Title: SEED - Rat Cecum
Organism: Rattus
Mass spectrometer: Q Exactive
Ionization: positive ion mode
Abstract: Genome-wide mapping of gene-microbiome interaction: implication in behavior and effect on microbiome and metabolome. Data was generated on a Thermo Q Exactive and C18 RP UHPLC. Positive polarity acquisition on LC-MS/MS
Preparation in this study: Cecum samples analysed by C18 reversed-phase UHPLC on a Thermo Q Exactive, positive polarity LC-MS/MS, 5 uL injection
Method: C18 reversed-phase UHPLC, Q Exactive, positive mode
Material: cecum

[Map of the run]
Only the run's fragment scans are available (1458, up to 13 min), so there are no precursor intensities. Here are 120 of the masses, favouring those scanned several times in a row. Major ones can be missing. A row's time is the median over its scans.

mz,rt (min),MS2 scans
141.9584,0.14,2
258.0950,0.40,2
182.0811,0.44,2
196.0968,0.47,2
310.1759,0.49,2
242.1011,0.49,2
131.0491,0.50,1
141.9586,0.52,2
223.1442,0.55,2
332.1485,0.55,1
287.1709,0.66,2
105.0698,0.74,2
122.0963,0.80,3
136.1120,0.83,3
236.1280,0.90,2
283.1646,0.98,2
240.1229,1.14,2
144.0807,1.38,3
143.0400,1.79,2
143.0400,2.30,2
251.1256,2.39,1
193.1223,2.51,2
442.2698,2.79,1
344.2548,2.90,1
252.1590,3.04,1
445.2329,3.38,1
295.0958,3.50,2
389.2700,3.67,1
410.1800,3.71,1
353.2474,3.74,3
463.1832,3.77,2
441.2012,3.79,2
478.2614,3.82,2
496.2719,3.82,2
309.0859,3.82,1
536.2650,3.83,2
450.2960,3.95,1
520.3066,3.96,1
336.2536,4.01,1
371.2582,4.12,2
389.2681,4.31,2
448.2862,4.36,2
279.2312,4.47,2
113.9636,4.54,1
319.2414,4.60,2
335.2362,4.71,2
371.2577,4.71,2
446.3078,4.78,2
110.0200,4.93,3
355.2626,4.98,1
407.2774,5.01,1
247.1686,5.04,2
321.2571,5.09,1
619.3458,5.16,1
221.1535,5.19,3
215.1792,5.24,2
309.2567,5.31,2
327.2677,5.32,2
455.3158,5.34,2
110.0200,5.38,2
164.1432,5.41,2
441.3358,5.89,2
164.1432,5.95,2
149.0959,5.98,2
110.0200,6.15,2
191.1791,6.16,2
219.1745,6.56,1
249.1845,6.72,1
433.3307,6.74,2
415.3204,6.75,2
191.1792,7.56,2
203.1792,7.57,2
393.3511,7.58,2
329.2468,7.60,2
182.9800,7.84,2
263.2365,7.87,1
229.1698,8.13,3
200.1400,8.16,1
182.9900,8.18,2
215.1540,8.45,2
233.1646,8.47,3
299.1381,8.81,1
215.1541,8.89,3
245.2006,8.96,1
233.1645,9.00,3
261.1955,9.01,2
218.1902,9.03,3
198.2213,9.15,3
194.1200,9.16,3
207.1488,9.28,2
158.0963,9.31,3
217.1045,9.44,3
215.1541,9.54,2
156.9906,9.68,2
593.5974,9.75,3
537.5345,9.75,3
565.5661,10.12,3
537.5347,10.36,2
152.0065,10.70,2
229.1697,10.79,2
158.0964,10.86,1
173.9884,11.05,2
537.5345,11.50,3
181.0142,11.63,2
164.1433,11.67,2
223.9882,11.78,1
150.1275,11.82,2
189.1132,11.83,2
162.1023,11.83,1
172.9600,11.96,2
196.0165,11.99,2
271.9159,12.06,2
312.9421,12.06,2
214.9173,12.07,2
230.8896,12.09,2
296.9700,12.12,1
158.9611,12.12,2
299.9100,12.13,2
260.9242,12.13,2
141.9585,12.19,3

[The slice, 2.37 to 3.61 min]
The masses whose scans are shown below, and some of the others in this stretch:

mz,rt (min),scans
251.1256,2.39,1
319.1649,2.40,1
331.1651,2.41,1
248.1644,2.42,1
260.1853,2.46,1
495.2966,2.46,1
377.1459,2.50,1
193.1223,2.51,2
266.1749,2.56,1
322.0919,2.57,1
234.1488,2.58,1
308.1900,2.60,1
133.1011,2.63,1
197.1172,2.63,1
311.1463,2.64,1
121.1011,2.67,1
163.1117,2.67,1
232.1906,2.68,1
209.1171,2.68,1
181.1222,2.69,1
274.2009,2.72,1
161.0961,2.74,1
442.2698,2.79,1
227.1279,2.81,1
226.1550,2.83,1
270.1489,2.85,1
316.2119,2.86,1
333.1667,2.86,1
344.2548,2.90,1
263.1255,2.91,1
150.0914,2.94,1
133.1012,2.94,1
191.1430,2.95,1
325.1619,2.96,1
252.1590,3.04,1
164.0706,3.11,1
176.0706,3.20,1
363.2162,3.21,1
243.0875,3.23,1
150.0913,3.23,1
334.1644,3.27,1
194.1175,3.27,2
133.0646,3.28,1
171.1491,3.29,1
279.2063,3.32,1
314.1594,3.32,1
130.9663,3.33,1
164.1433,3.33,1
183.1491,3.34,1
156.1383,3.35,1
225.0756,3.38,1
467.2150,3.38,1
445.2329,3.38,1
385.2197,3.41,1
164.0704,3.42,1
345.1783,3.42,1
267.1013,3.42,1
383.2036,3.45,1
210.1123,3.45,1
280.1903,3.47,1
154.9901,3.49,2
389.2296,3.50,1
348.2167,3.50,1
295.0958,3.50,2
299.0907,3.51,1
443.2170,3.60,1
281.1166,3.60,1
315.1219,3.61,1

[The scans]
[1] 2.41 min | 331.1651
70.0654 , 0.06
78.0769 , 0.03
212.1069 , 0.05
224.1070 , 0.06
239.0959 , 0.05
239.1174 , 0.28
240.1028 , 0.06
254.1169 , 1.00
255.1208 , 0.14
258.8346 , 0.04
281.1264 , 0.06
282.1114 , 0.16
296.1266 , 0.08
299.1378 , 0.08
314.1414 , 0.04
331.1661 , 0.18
Likely formula C18H22N2O4 ([M+H]+, ion C18H23N2O4+).
Annotated peaks:
70.0654 C4H8N+
212.1069 C14H14NO+ (loss of C4H9NO3)
224.1070 C15H14NO+ (loss of C3H9NO3)
239.1174 C15H15N2O+ (loss of C3H8O3)
240.1028 C15H14NO2+ (loss of C3H9NO2)
254.1169 C16H16NO2+ (loss of C2H7NO2)
282.1114 C17H16NO3+
296.1266 C18H18NO3+ (loss of H2O + NH3)
299.1378 C17H19N2O3+ (loss of CH4O)
331.1661 precursor

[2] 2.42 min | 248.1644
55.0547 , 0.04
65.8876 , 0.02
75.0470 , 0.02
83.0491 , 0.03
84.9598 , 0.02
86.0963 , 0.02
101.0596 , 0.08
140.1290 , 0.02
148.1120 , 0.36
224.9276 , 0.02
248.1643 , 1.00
The ion is C15H22NO2+.
Annotated peaks:
55.0547 C4H7+ (loss of C11H15NO2)
83.0491 C5H7O+ (loss of C10H15NO)
86.0963 C5H12N+ (loss of C10H10O2)
101.0596 C5H9O2+ (loss of C10H13N)
148.1120 C10H14N+ (loss of C5H8O2)
248.1643 precursor

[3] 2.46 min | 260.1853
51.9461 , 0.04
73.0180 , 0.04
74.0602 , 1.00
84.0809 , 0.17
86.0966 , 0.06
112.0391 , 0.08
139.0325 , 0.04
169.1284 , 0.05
Ion formula probably C13H26NO4+.
Annotated peaks:
74.0602 C3H8NO+ (loss of C10H18O3)
84.0809 C5H10N+ (loss of C8H16O4)
86.0966 C5H12N+ (loss of C8H14O4)
112.0391 C5H6NO2+

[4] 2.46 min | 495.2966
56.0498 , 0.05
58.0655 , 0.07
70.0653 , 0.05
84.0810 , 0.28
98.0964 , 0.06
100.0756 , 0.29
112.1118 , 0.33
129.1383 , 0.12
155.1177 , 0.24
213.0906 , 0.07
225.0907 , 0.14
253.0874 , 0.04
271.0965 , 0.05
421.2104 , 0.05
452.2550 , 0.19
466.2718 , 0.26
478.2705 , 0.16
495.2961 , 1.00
Likely formula C28H38N4O4 ([M+H]+, ion C28H39N4O4+).
Annotated peaks:
56.0498 C3H6N+
58.0655 C3H8N+
70.0653 C4H8N+
84.0810 C5H10N+
98.0964 C6H12N+
100.0756 C5H10NO+
112.1118 C7H14N+
129.1383 C7H17N2+
155.1177 C8H15N2O+
213.0906 C14H13O2+
225.0907 C15H13O2+
253.0874 C19H11N+•
421.2104 C25H29N2O4+ (loss of C3H10N2)
452.2550 C26H34N3O4+ (loss of C2H5N)
466.2718 C27H36N3O4+ (loss of CH3N)
478.2705 C28H36N3O4+ (loss of NH3)
495.2961 precursor
Chance of each structure for C28H38N4O4 [M+H]+:
O=C1CC2NCCCNCCCCN(CCCN1)C(=O)CCc1ccc(O)c(c1)Oc1ccc2cc1 (in silico): 0.17
O=C1CC2NCCCNCCCCN(CCCN1)C(=O)C(Cc1ccc(O)cc1)c1cc2ccc1O (in silico): 0.03
not listed: 0.80

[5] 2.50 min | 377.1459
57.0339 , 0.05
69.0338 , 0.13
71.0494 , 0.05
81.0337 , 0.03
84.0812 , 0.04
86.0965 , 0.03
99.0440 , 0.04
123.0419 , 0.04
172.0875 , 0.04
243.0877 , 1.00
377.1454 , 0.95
[M+H]+ of Riboflavin (C17H20N4O6); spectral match. c1(C)cc2nc3c(=O)[nH]c(=O)nc-3n(CC(O)C(O)C(O)CO)c2cc1C.
Annotated peaks:
57.0339 C3H5O+
69.0338 C4H5O+
71.0494 C4H7O+
81.0337 C5H5O+
99.0440 C5H7O2+
172.0875 C10H10N3+
243.0877 C12H11N4O2+ (piece *n1c2nc(=O)[nH]c(=O)c-2nc2cc(C)c(C)cc21)
377.1454 precursor

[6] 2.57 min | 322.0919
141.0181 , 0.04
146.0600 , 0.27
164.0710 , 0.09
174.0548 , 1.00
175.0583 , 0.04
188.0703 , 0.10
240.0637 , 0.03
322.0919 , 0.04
Formula only (level 4): ion C15H16NO7+; adduct uncertain.
Annotated peaks:
146.0600 C9H8NO+ (loss of C6H8O6)
164.0710 C9H10NO2+ (loss of C6H6O5)
174.0548 C10H8NO2+ (loss of C5H8O5)
188.0703 C11H10NO2+ (loss of C4H6O5)
322.0919 precursor

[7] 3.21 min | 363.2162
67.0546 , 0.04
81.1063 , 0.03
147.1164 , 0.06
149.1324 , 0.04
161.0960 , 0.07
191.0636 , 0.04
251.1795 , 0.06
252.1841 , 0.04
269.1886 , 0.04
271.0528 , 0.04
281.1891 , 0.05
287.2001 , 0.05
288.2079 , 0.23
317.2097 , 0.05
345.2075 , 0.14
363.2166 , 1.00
Likely formula C21H30O5 ([M+H]+, ion C21H31O5+).
Annotated peaks:
67.0546 C5H7+
147.1164 C11H15+
149.1324 C11H17+
161.0960 C11H13O+
251.1795 C19H23+
281.1891 C20H25O+
287.2001 C19H27O2+ (loss of C2H4O3)
288.2079 C19H28O2+•
317.2097 C20H29O3+ (loss of CH2O2)
363.2166 precursor
Chance of each structure for C21H30O5 [M+H]+:
CC12CCC3C(CCC4=CC(=O)CCC43COCC(=O)O)C1CCC2O: 0.14
CC12CCC(=O)C=C1CCC1C2C(O)CC2(C)C(C(O)C(=O)O)CCC12: 0.10
CC12CCC3C(CCC4=CC(=O)CC(OCC(=O)O)C43C)C1CCC2O: 0.07
CC12CCC(=O)C=C1CCC1C2CCC2(C)C1CCC2(O)C(=O)C(O)O (in silico): 0.06
not listed: 0.63

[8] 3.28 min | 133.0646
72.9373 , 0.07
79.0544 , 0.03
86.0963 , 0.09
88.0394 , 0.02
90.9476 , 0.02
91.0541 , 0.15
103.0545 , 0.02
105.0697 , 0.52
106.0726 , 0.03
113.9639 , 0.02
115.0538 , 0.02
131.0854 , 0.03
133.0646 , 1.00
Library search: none. No confident formula. Mass differences fit CO to 105.0697, C2H2O to 91.0541. Fragments with one fitting formula: 105.0697 C8H9+, 91.0541 C7H7+, 86.0963 C5H12N+, 79.0544 C6H7+.

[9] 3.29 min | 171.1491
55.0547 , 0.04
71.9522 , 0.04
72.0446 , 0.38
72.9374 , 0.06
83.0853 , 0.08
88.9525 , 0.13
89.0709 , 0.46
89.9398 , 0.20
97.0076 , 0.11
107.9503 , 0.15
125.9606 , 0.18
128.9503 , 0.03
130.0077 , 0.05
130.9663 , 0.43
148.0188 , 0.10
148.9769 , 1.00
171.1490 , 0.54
Ion formula probably C9H19N2O+. Some main peaks are unassigned, so the spectrum may be mixed.

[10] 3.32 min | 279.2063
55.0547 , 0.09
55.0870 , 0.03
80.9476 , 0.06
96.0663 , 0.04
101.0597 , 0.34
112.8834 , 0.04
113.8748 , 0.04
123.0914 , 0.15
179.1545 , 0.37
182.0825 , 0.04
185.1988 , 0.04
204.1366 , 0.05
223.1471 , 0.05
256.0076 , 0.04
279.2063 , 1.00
The ion is C16H27N2O2+. This scan alone may not settle the call.
Annotated peaks:
55.0547 C4H7+
101.0597 C5H9O2+ (loss of C11H18N2)
123.0914 C7H11N2+ (loss of C9H16O2)
179.1545 C11H19N2+ (loss of C5H8O2)
279.2063 precursor

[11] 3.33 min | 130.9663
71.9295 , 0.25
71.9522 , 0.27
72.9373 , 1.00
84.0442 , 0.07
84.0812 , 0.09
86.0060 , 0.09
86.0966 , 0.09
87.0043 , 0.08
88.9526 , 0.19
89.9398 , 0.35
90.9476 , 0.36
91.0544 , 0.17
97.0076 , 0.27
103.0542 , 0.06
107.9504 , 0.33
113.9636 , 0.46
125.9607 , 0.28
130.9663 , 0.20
Likely inorganic or metal-containing ion.

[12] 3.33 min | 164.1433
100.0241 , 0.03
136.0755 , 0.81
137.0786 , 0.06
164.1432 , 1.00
The ion is C11H18N+.

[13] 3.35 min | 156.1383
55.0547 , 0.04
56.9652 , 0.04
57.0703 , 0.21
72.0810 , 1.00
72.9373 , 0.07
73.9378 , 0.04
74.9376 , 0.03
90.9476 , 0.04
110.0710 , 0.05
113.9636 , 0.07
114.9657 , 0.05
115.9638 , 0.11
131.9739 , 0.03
Likely formula C9H17NO ([M+H]+, ion C9H18NO+).
Annotated peaks:
57.0703 C4H9+ (loss of C5H9NO)
72.0810 C4H10N+ (loss of C5H8O)

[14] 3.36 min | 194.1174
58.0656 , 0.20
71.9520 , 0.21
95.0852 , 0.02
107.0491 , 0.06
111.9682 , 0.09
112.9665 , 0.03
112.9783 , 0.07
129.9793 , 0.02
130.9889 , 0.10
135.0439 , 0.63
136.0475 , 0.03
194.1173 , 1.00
Likely formula C11H16NO2 ([M]+, ion C11H16NO2+).
Annotated peaks:
58.0656 C3H8N+ (loss of C8H8O2)
107.0491 C7H7O+ (loss of C4H9NO)
135.0439 C8H7O2+ (loss of C3H9N)
194.1173 precursor
Chance of each structure for C11H16NO2 [M]+:
(4-carboxyphenyl)methyl-trimethylazanium, C[N+](C)(C)Cc1ccc(C(=O)O)cc1: 0.48
(3-carboxyphenyl)methyl-trimethylazanium, C[N+](C)(C)Cc1cccc(C(=O)O)c1: 0.03
not listed: 0.49

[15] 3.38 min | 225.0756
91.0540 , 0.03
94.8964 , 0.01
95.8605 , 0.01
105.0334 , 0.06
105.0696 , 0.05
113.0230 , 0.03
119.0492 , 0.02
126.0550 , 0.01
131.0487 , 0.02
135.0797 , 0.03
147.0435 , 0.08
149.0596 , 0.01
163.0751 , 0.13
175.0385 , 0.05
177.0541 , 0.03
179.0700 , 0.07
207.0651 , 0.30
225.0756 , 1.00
Likely formula C11H12O5 ([M+H]+, ion C11H13O5+).
Annotated peaks:
91.0540 C7H7+ (loss of C4H6O5)
105.0334 C7H5O+ (loss of C4H8O4)
105.0696 C8H9+ (loss of C3H4O5)
113.0230 C5H5O3+ (loss of C6H8O2)
119.0492 C8H7O+ (loss of C3H6O4)
131.0487 C9H7O+ (loss of C2H6O4)
135.0797 C9H11O+ (loss of C2H2O4)
147.0435 C9H7O2+ (loss of C2H6O3)
149.0596 C9H9O2+ (loss of C2H4O3)
163.0751 C10H11O2+ (loss of CH2O3)
175.0385 C10H7O3+
177.0541 C10H9O3+ (loss of CH4O2)
179.0700 C10H11O3+ (loss of CH2O2)
207.0651 C11H11O4+ (loss of H2O)
225.0756 precursor
Chance of each structure for C11H12O5 [M+H]+:
Multiforisin A, CC=Cc1oc(=O)c(CO)c(OC)c1C=O: 0.27
Erinaceolactone F, COc1cc2c(c(O)c1CCO)COC2=O: 0.13
not listed: 0.60

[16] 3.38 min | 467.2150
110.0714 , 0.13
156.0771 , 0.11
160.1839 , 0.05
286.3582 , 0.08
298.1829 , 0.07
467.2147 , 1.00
The ion is C24H32N2NaO6+. Another ion of the same compound would help confirm this.

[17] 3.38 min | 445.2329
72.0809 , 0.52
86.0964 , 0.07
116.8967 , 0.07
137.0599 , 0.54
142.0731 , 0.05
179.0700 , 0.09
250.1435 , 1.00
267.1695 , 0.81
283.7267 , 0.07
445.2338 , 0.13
Tentatively JBIR-94, COc1cc(CCC(=O)NCCCCNC(=O)CCc2ccc(O)c(OC)c2)ccc1O (C24H32N2O6, [M+H]+).
Annotated peaks:
72.0809 C4H10N+
86.0964 C5H12N+
137.0599 C8H9O2+
179.0700 C10H11O3+
250.1435 C14H20NO3+ (loss of C10H13NO3)
267.1695 C14H23N2O3+ (loss of C10H10O3)
445.2338 precursor
Chance of each structure for C24H32N2O6 [M+H]+:
JBIR-94, COc1cc(CCC(=O)NCCCCNC(=O)CCc2ccc(O)c(OC)c2)ccc1O: 0.69
not listed: 0.31

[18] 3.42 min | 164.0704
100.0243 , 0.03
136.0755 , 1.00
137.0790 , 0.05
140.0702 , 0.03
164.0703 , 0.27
The ion is C9H10NO2+. This scan alone may not settle the call.
Annotated peaks:
136.0755 C8H10NO+ (loss of CO)
164.0703 precursor

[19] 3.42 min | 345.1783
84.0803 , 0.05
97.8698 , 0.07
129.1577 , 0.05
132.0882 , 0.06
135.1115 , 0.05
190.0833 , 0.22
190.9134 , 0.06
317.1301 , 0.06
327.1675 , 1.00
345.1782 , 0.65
Ion formula probably C17H26N2NaO4+. Another ion of the same compound would help confirm this.
Annotated peaks:
84.0803 C5H10N+
190.0833 C9H13NNaO2+ (loss of C8H13NO2)
327.1675 C17H24N2NaO3+ (loss of H2O)
345.1782 precursor

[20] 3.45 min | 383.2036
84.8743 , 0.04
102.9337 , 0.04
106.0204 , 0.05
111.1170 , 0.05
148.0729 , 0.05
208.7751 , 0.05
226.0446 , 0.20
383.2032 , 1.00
Ion formula probably C24H31O2S+.
Annotated peaks:
111.1170 C8H15+
226.0446 C14H10OS+•
383.2032 precursor
Chance of each structure for C24H30O2S [M+H]+:
Sumarotene, CC(=Cc1ccc(S(C)(=O)=O)cc1)c1ccc2c(c1)C(C)(C)CCC2(C)C: 0.46
not listed: 0.54

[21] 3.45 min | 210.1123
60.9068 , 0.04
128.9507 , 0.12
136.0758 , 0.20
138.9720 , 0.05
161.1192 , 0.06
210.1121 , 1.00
Likely formula C11H15NO3 ([M+H]+, ion C11H16NO3+).

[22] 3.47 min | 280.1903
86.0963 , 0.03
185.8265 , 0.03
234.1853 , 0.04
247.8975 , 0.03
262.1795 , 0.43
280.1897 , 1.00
The ion is C16H26NO3+.
Annotated peaks:
86.0963 C5H12N+ (loss of C11H14O3)
234.1853 C15H24NO+ (loss of CH2O2)
262.1795 C16H24NO2+ (loss of H2O)
280.1897 precursor
Chance of each structure for C16H25NO3 [M+H]+:
CC1CC(=O)C23CCCN4CCCC2(O)C4(O)CC3C1: 0.12
CC(C)C1C2C(=O)OC1C1(O)N(C)CC3CCC2C31C: 0.06
CC1CC(O)C2(CCCN3CCCC32)C2CC(=O)OC12: 0.05
not listed: 0.77

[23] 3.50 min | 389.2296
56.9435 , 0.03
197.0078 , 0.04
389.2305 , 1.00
The ion is C21H34NaO5+. This scan alone may not settle the call.

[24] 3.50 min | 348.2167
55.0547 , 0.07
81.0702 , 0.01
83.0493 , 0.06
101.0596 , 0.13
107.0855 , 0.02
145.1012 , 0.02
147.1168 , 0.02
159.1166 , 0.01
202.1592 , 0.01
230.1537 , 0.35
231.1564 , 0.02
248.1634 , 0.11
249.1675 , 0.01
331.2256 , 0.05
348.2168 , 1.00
Ion formula probably C20H30NO4+.
Annotated peaks:
55.0547 C4H7+
83.0493 C5H7O+
101.0596 C5H9O2+
107.0855 C8H11+
145.1012 C11H13+
147.1168 C11H15+
159.1166 C12H15+ (loss of C8H15NO4)
230.1537 C15H20NO+ (loss of C5H10O3)
248.1634 C15H22NO2+ (loss of C5H8O2)
348.2168 precursor
Chance of each structure for C20H30NO4 [M]+:
O=C(O)CCCCCCCC=Cc1cccc[n+]1CCCCC(=O)O (in silico): 0.13
O=C(O)CCCCCCCC=Cc1ccc[n+](CCCCC(=O)O)c1 (in silico): 0.04
not listed: 0.83

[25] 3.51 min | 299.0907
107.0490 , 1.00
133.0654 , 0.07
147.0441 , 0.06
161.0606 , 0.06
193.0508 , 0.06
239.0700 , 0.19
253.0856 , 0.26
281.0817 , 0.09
Likely formula C17H14O5 ([M+H]+, ion C17H15O5+).
Annotated peaks:
107.0490 C7H7O+ (loss of C10H8O4)
133.0654 C9H9O+ (loss of C8H6O4)
147.0441 C9H7O2+ (loss of C8H8O3)
161.0606 C10H9O2+ (loss of C7H6O3)
239.0700 C15H11O3+ (loss of C2H4O2)
253.0856 C16H13O3+ (loss of CH2O2)
281.0817 C17H13O4+ (loss of H2O)
Chance of each structure for C17H14O5 [M+H]+:
O=C1C=C(c2ccc(O)cc2O)C(Cc2ccc(O)cc2)O1: 0.49
O=C(O)C=C1c2ccc(O)cc2OC1Cc1ccc(O)cc1: 0.04
O=C1OC(Cc2ccc(O)cc2)C(c2ccc(O)cc2)=C1O: 0.03
not listed: 0.44

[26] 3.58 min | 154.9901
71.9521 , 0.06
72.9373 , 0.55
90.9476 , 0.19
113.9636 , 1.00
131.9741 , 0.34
Likely inorganic or metal-containing ion.

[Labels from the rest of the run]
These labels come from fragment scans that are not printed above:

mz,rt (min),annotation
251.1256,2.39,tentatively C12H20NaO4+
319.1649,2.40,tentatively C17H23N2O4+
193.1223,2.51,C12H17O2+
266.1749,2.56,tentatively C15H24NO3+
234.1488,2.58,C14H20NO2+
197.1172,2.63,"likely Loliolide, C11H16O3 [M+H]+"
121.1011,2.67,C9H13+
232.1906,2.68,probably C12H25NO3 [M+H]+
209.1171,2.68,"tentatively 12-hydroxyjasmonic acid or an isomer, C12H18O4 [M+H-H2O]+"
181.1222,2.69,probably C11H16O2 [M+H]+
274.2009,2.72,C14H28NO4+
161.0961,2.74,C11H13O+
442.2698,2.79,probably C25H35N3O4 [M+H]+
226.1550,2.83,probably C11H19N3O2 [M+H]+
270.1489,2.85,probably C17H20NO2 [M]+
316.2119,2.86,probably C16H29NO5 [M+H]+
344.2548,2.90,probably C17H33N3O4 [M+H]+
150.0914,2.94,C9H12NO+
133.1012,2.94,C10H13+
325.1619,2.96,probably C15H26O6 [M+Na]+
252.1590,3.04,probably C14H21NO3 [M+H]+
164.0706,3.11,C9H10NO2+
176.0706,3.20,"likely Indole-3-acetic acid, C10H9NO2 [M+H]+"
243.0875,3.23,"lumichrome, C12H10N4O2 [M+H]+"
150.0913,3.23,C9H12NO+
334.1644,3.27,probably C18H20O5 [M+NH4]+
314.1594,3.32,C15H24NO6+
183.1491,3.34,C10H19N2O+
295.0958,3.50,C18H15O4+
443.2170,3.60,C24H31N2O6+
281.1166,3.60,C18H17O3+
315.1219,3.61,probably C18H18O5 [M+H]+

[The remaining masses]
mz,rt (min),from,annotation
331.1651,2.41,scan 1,probably C18H22N2O4 [M+H]+
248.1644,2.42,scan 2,C15H22NO2+
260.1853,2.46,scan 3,tentatively C13H26NO4+
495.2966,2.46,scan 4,probably C28H38N4O4 [M+H]+
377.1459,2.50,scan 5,"putatively Riboflavin, C17H20N4O6 [M+H]+"
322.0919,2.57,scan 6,C15H16NO7+
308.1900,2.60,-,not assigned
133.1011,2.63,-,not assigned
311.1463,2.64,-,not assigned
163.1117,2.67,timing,probably [M+H-H2O]+ of the molecule that gives 181.1222 (C11H16O2)
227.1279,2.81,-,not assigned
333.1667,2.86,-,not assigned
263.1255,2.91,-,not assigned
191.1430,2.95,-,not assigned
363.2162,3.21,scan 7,probably C21H30O5 [M+H]+
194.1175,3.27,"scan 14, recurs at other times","probably C11H16NO2 [M]+ (perhaps background, or a peak's tail)"
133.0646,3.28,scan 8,not assigned
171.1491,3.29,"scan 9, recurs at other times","tentatively C9H19N2O+ (the spectrum may be mixed) (perhaps background, or a peak's tail)"
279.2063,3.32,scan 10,probably C16H27N2O2+
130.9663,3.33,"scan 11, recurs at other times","probably an inorganic or metal-containing ion (perhaps background, or a peak's tail)"
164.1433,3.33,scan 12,probably C11H18N+
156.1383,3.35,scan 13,probably C9H17NO [M+H]+
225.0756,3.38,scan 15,probably C11H12O5 [M+H]+
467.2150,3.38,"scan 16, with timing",probably [M+Na]+ of the molecule that gives 445.2329 (tentatively JBIR-94)
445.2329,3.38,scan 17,"tentatively JBIR-94, C24H32N2O6 [M+H]+"
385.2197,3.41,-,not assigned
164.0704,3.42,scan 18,probably C9H10NO2+
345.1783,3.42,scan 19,tentatively C17H26N2NaO4+
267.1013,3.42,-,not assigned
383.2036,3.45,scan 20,tentatively C24H31O2S+
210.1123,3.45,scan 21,probably C11H15NO3 [M+H]+
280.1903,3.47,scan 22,C16H26NO3+
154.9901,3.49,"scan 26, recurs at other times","probably an inorganic or metal-containing ion (perhaps background, or a peak's tail)"
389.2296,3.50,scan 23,probably C21H34NaO5+
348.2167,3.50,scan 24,tentatively C20H30NO4+
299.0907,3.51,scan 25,probably C17H14O5 [M+H]+

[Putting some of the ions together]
- At 2.69 min, 2 masses probably come from one molecule, C11H16O2: 181.1222 [M+H]+ and 163.1117 [M+H-H2O]+.
- At 3.38 min, 2 masses probably come from one molecule, tentatively JBIR-94 (C24H32N2O6): 445.2329 [M+H]+ and 467.2150 [M+Na]+.